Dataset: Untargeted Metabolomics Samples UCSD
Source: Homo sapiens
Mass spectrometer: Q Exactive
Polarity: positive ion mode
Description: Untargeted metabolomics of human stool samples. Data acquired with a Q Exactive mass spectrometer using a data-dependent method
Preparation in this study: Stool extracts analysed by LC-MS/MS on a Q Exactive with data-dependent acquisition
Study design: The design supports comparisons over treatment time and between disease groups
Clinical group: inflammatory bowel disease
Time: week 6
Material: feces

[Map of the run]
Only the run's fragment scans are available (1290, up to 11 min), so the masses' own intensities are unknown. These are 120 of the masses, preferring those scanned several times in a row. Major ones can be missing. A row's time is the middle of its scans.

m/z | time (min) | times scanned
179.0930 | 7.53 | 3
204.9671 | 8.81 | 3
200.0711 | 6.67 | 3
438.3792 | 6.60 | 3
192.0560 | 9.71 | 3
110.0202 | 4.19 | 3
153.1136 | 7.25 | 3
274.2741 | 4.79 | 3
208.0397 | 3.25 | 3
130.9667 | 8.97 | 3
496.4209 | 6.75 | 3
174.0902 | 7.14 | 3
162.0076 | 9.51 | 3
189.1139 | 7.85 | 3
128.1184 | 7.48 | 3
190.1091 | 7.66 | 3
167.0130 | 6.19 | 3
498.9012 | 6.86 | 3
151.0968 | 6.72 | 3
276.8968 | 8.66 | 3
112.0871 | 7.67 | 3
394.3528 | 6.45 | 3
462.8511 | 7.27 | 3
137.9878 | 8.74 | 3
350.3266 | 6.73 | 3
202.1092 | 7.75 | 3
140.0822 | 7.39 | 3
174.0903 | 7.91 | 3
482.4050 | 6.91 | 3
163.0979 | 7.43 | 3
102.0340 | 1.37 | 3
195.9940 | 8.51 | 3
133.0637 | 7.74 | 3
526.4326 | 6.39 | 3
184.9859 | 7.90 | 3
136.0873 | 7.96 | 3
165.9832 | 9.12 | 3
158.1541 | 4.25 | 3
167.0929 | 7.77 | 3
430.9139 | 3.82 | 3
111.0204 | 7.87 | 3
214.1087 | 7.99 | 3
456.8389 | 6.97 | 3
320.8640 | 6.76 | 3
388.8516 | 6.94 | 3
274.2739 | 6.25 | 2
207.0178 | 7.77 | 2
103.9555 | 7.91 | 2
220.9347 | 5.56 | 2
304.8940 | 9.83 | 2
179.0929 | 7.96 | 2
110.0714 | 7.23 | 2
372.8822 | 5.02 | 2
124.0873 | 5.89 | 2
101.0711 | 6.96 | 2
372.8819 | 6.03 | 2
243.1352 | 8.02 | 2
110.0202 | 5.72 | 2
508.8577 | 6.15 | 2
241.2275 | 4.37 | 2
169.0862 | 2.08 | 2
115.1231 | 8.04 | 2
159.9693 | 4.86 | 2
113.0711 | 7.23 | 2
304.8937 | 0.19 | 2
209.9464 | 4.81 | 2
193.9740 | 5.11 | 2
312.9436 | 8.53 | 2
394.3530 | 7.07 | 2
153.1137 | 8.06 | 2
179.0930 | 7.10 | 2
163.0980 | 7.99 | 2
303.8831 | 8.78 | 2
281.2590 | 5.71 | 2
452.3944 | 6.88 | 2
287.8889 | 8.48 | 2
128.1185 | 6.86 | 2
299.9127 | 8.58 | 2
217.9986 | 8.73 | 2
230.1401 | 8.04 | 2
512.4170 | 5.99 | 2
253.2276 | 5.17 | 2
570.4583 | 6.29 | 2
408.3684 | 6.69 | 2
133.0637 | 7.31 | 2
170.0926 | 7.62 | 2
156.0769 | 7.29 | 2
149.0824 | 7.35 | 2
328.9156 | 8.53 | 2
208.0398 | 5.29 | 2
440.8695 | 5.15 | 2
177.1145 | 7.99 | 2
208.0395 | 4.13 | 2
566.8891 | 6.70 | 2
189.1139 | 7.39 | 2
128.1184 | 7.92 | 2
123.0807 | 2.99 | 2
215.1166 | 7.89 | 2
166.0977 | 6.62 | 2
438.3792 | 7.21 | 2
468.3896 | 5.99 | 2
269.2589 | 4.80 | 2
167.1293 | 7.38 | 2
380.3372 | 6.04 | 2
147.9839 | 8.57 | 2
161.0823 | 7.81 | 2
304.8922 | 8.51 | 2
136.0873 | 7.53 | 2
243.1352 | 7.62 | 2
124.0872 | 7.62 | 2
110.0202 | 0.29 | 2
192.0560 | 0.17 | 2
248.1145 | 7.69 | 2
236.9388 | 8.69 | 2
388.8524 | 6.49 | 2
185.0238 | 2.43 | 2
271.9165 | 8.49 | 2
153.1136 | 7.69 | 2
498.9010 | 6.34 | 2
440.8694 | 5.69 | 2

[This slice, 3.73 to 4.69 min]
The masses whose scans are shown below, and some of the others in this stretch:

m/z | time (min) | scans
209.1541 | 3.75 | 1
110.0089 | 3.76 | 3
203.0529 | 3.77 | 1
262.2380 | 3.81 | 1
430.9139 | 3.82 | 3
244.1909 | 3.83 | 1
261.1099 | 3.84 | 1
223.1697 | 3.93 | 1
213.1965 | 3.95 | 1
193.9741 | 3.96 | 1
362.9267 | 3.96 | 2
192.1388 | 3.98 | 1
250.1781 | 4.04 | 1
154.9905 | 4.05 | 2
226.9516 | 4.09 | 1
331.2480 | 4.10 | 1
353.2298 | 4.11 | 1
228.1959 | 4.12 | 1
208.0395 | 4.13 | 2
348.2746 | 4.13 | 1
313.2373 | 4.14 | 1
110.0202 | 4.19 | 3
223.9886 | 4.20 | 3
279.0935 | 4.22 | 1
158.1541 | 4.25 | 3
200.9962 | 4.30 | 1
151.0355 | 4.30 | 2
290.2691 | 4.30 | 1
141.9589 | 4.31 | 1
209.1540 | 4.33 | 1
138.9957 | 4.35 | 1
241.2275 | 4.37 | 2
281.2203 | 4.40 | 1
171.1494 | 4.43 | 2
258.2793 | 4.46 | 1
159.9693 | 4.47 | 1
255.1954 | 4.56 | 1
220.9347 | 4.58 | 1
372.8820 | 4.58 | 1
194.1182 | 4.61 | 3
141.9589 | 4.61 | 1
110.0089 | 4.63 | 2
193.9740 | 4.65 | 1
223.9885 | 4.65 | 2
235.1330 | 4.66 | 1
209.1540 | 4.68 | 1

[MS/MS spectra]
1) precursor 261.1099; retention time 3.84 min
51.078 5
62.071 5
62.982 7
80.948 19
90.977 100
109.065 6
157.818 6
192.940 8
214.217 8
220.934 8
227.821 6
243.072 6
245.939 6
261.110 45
Reads as inorganic or metal-containing ion. (p = 0.80)

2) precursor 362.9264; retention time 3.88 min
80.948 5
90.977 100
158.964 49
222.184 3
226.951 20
Reads as salt cluster ion. (p = 0.94)

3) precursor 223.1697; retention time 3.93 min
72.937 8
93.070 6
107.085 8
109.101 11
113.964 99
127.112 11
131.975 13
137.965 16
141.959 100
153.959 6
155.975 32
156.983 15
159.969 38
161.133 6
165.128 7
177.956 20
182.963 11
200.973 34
C14H23O2+; most likely C14H22O2 as [M+H]+. No structure assigned. Some main peaks are unassigned, so the spectrum may be mixed.

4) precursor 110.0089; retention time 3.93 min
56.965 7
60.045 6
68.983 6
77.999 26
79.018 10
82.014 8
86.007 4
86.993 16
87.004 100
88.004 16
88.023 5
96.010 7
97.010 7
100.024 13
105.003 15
Probably not a sample metabolite as such: magnesium adduct ion, MgC3H4NO2+. (p = 0.94)

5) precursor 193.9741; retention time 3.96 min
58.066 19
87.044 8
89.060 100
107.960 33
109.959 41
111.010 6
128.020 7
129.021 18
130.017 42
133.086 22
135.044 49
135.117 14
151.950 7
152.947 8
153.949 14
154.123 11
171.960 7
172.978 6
No confident match or formula.

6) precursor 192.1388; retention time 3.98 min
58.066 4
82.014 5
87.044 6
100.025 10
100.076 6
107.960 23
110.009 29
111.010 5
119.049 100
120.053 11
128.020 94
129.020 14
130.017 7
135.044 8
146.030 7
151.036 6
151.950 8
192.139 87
Ion formula C12H18NO+; adduct and structure open.

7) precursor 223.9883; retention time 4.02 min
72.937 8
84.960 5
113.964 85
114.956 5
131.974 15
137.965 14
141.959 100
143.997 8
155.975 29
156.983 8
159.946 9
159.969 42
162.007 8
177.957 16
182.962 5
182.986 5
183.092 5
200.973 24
Reads as inorganic or metal-containing ion. (p = 0.80)

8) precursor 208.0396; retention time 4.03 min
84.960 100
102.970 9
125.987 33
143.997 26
Probably not a sample metabolite as such: calcium adduct ion, CaC7H10N3O2+. (p = 0.80)

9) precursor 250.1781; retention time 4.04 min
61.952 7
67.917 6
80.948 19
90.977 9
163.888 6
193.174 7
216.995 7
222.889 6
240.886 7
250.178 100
Ion formula C13H25NNaO2+; adduct and structure open. Another ion of the same compound would help confirm this.

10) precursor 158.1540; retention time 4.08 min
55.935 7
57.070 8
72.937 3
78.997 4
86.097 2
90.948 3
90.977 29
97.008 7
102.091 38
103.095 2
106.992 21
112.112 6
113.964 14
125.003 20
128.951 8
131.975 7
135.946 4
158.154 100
Ion formula C9H20NO+; adduct and structure open.

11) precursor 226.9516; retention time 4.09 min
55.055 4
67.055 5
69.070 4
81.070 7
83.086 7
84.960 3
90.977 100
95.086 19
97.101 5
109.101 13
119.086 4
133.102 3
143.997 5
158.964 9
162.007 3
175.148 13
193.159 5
Reads as salt cluster ion. (p = 0.95)

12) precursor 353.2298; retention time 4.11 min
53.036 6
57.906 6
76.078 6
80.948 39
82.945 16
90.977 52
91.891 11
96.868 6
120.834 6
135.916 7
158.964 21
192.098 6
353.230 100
Best ion formula, uncertain: C18H34NaO5+. This scan alone may not settle the call. Some main peaks are unassigned, so the spectrum may be mixed.

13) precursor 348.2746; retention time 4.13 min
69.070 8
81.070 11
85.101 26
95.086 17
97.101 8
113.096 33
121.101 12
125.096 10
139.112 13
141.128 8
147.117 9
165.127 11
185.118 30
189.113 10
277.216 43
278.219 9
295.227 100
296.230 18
A weak lead: FA 18:1;O3, C18H34O5, [M+NH4]+. (p = 0.57).
Peak assignments:
  69.070: C5H9+
  81.070: C6H9+
  85.101: C6H13+
  95.086: C7H11+
  97.101: C7H13+
  113.096: C7H13O+
  121.101: C9H13+
  125.096: C8H13O+
  139.112: C9H15O+
  141.128: C9H17O+
  147.117: C11H15+
  165.127: C11H17O+
  185.118: C10H17O3+
  189.113: C9H17O4+ loss of C9H21NO
  277.216: C18H29O2+
  295.227: C18H31O3+ loss of 2 H2O + NH3

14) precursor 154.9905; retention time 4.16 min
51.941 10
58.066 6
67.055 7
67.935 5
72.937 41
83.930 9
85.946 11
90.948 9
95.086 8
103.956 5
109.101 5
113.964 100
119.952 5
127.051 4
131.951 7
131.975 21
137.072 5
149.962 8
Reads as inorganic or metal-containing ion. (p = 0.80)

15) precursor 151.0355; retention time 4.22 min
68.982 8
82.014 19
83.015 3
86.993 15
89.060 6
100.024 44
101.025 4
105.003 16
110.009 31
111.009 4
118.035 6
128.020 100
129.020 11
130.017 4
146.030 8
Probably not a sample metabolite as such: magnesium adduct ion, MgC5H7N2O2+. (p = 0.79)

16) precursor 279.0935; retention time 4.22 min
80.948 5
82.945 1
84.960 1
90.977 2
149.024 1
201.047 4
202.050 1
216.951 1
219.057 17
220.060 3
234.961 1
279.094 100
Best ion formula, uncertain: C18H16OP+.

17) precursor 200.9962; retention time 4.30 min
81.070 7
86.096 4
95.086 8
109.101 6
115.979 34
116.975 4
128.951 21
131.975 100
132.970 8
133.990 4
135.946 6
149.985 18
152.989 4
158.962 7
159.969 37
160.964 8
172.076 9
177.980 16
Reads as inorganic or metal-containing ion. (p = 0.80)

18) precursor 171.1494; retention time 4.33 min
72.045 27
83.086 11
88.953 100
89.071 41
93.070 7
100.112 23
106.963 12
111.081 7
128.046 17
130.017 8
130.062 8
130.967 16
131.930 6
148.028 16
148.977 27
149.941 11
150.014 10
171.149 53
Best ion formula, uncertain: C9H19N2O+. Some main peaks are unassigned, so the spectrum may be mixed.

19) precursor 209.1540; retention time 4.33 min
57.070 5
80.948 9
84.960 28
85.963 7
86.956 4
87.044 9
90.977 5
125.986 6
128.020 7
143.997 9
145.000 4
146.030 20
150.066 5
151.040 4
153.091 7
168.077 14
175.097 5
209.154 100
Best ion formula, uncertain: C13H21O2+. The call may need more than this one scan.

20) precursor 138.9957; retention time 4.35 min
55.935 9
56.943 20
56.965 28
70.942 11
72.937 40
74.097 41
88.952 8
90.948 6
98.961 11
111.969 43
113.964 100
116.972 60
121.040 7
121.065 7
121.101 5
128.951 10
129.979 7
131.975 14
Reads as inorganic or metal-containing ion. (p = 0.80)

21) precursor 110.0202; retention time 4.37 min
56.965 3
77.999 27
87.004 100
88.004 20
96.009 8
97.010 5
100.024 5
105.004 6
Reads as inorganic or metal-containing ion. (p = 0.91)

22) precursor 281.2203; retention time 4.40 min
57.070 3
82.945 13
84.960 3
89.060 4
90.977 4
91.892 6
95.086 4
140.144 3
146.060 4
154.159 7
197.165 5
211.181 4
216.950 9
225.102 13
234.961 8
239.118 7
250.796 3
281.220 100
Unassigned.

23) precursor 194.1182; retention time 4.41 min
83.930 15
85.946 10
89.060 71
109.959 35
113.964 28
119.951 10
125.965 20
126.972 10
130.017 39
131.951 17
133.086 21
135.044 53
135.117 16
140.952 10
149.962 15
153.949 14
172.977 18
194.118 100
Best ion formula, uncertain: C11H16NO2+. The call may need more than this one scan.

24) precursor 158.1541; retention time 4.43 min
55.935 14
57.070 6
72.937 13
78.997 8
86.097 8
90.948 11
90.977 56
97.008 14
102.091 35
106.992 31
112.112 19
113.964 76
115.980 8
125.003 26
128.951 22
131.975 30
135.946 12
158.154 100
Ion formula C9H20NO+; adduct and structure open. This scan alone may not settle the call. Some main peaks are unassigned, so the spectrum may be mixed.

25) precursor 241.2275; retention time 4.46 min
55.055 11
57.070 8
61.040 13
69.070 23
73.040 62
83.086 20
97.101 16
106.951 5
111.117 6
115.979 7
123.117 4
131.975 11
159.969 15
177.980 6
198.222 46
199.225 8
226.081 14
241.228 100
C14H29N2O+; most likely C14H28N2O as [M+H]+. No structure assigned. (p = 0.89).
Peak assignments:
  55.055: C4H7+ loss of C10H22N2O
  57.070: C4H9+ loss of C10H20N2O
  69.070: C5H9+ loss of C9H20N2O
  73.040: C2H5N2O+ loss of C12H24
  83.086: C6H11+ loss of C8H18N2O
  97.101: C7H13+ loss of C7H16N2O
  111.117: C8H15+ loss of C6H14N2O
  123.117: C9H15+ loss of C5H14N2O
  198.222: C13H28N+ loss of HNCO
  241.228: precursor
Chance of each structure for C14H28N2O [M+H]+:
  5,5-dipentyl-1,3-diazinan-2-one, CCCCCC1(CCCCC)CNC(=O)NC1: 8%
  4-undecylimidazolidin-2-one, CCCCCCCCCCCC1CNC(=O)N1: 8%
  other: 84%

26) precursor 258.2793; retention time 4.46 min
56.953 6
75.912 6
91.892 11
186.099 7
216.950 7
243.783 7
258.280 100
Best ion formula, uncertain: C16H36NO+. This scan alone may not settle the call.

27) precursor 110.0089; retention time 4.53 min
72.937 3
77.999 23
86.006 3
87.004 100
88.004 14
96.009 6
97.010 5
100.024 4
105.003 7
Probably not a sample metabolite as such: magnesium adduct ion, MgC3H4NO2+. (p = 0.94)

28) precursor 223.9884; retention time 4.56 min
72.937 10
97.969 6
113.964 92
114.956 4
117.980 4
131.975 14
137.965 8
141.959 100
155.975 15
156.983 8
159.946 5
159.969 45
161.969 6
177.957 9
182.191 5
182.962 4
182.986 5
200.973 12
Reads as inorganic or metal-containing ion. (p = 0.80)

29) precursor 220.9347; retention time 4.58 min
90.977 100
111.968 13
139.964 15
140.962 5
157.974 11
Reads as inorganic or metal-containing ion. (p = 0.80)

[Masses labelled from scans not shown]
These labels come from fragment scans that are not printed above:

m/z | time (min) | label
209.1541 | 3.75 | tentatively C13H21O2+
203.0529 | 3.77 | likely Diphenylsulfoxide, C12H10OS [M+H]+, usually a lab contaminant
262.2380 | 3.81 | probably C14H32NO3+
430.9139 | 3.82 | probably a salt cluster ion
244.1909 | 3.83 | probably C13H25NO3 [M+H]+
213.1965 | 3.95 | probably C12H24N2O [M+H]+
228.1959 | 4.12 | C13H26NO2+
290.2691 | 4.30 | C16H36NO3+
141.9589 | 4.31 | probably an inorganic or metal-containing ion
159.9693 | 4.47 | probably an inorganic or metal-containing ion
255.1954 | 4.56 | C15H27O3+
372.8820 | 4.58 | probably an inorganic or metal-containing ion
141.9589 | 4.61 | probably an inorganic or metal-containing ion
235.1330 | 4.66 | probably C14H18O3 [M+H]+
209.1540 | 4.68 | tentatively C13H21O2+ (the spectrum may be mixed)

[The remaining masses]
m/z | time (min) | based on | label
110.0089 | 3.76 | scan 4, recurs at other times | probably a magnesium adduct ion (perhaps background, or a peak's tail)
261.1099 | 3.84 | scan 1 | probably an inorganic or metal-containing ion
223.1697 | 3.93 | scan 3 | probably C14H22O2 [M+H]+ (the spectrum may be mixed)
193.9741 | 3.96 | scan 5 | unknown
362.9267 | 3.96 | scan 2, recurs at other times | probably a salt cluster ion (perhaps background, or a peak's tail)
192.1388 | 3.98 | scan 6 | probably C12H18NO+
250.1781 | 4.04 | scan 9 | probably C13H25NNaO2+
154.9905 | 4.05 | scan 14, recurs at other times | probably an inorganic or metal-containing ion (perhaps background, or a peak's tail)
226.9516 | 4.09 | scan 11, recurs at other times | probably a salt cluster ion (perhaps background, or a peak's tail)
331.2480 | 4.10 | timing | probably [M+H]+ of the molecule that gives 348.2746 (tentatively FA 18:1;O3)
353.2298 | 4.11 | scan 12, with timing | probably [M+Na]+ of the molecule that gives 348.2746 (tentatively FA 18:1;O3)
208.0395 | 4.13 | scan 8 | probably a calcium adduct ion
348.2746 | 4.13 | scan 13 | tentatively FA 18:1;O3, C18H34O5 [M+NH4]+
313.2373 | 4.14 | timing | probably [M+H-H2O]+ of the molecule that gives 348.2746 (tentatively FA 18:1;O3)
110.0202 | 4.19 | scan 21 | probably an inorganic or metal-containing ion
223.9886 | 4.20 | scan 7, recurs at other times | probably an inorganic or metal-containing ion (perhaps background, or a peak's tail)
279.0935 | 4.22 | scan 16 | tentatively C18H16OP+
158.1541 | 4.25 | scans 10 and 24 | probably C9H20NO+
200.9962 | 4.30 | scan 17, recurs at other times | probably an inorganic or metal-containing ion (perhaps background, or a peak's tail)
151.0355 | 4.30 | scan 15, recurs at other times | probably a magnesium adduct ion (perhaps background, or a peak's tail)
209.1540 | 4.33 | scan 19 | tentatively C13H21O2+
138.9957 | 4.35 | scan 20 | probably an inorganic or metal-containing ion
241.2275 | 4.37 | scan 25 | probably C14H28N2O [M+H]+
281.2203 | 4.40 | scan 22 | unknown
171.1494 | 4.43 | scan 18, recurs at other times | tentatively C9H19N2O+ (the spectrum may be mixed) (perhaps background, or a peak's tail)
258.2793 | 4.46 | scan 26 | tentatively C16H36NO+
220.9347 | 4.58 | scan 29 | probably an inorganic or metal-containing ion
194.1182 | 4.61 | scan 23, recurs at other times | tentatively C11H16NO2+ (perhaps background, or a peak's tail)
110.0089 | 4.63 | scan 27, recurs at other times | probably a magnesium adduct ion (perhaps background, or a peak's tail)
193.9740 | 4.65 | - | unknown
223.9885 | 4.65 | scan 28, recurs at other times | probably an inorganic or metal-containing ion (perhaps background, or a peak's tail)

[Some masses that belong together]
- At 4.13 min, 4 masses probably come from one molecule, tentatively FA 18:1;O3 (C18H34O5): 348.2746 [M+NH4]+, 331.2480 [M+H]+, 353.2298 [M+Na]+ and 313.2373 [M+H-H2O]+.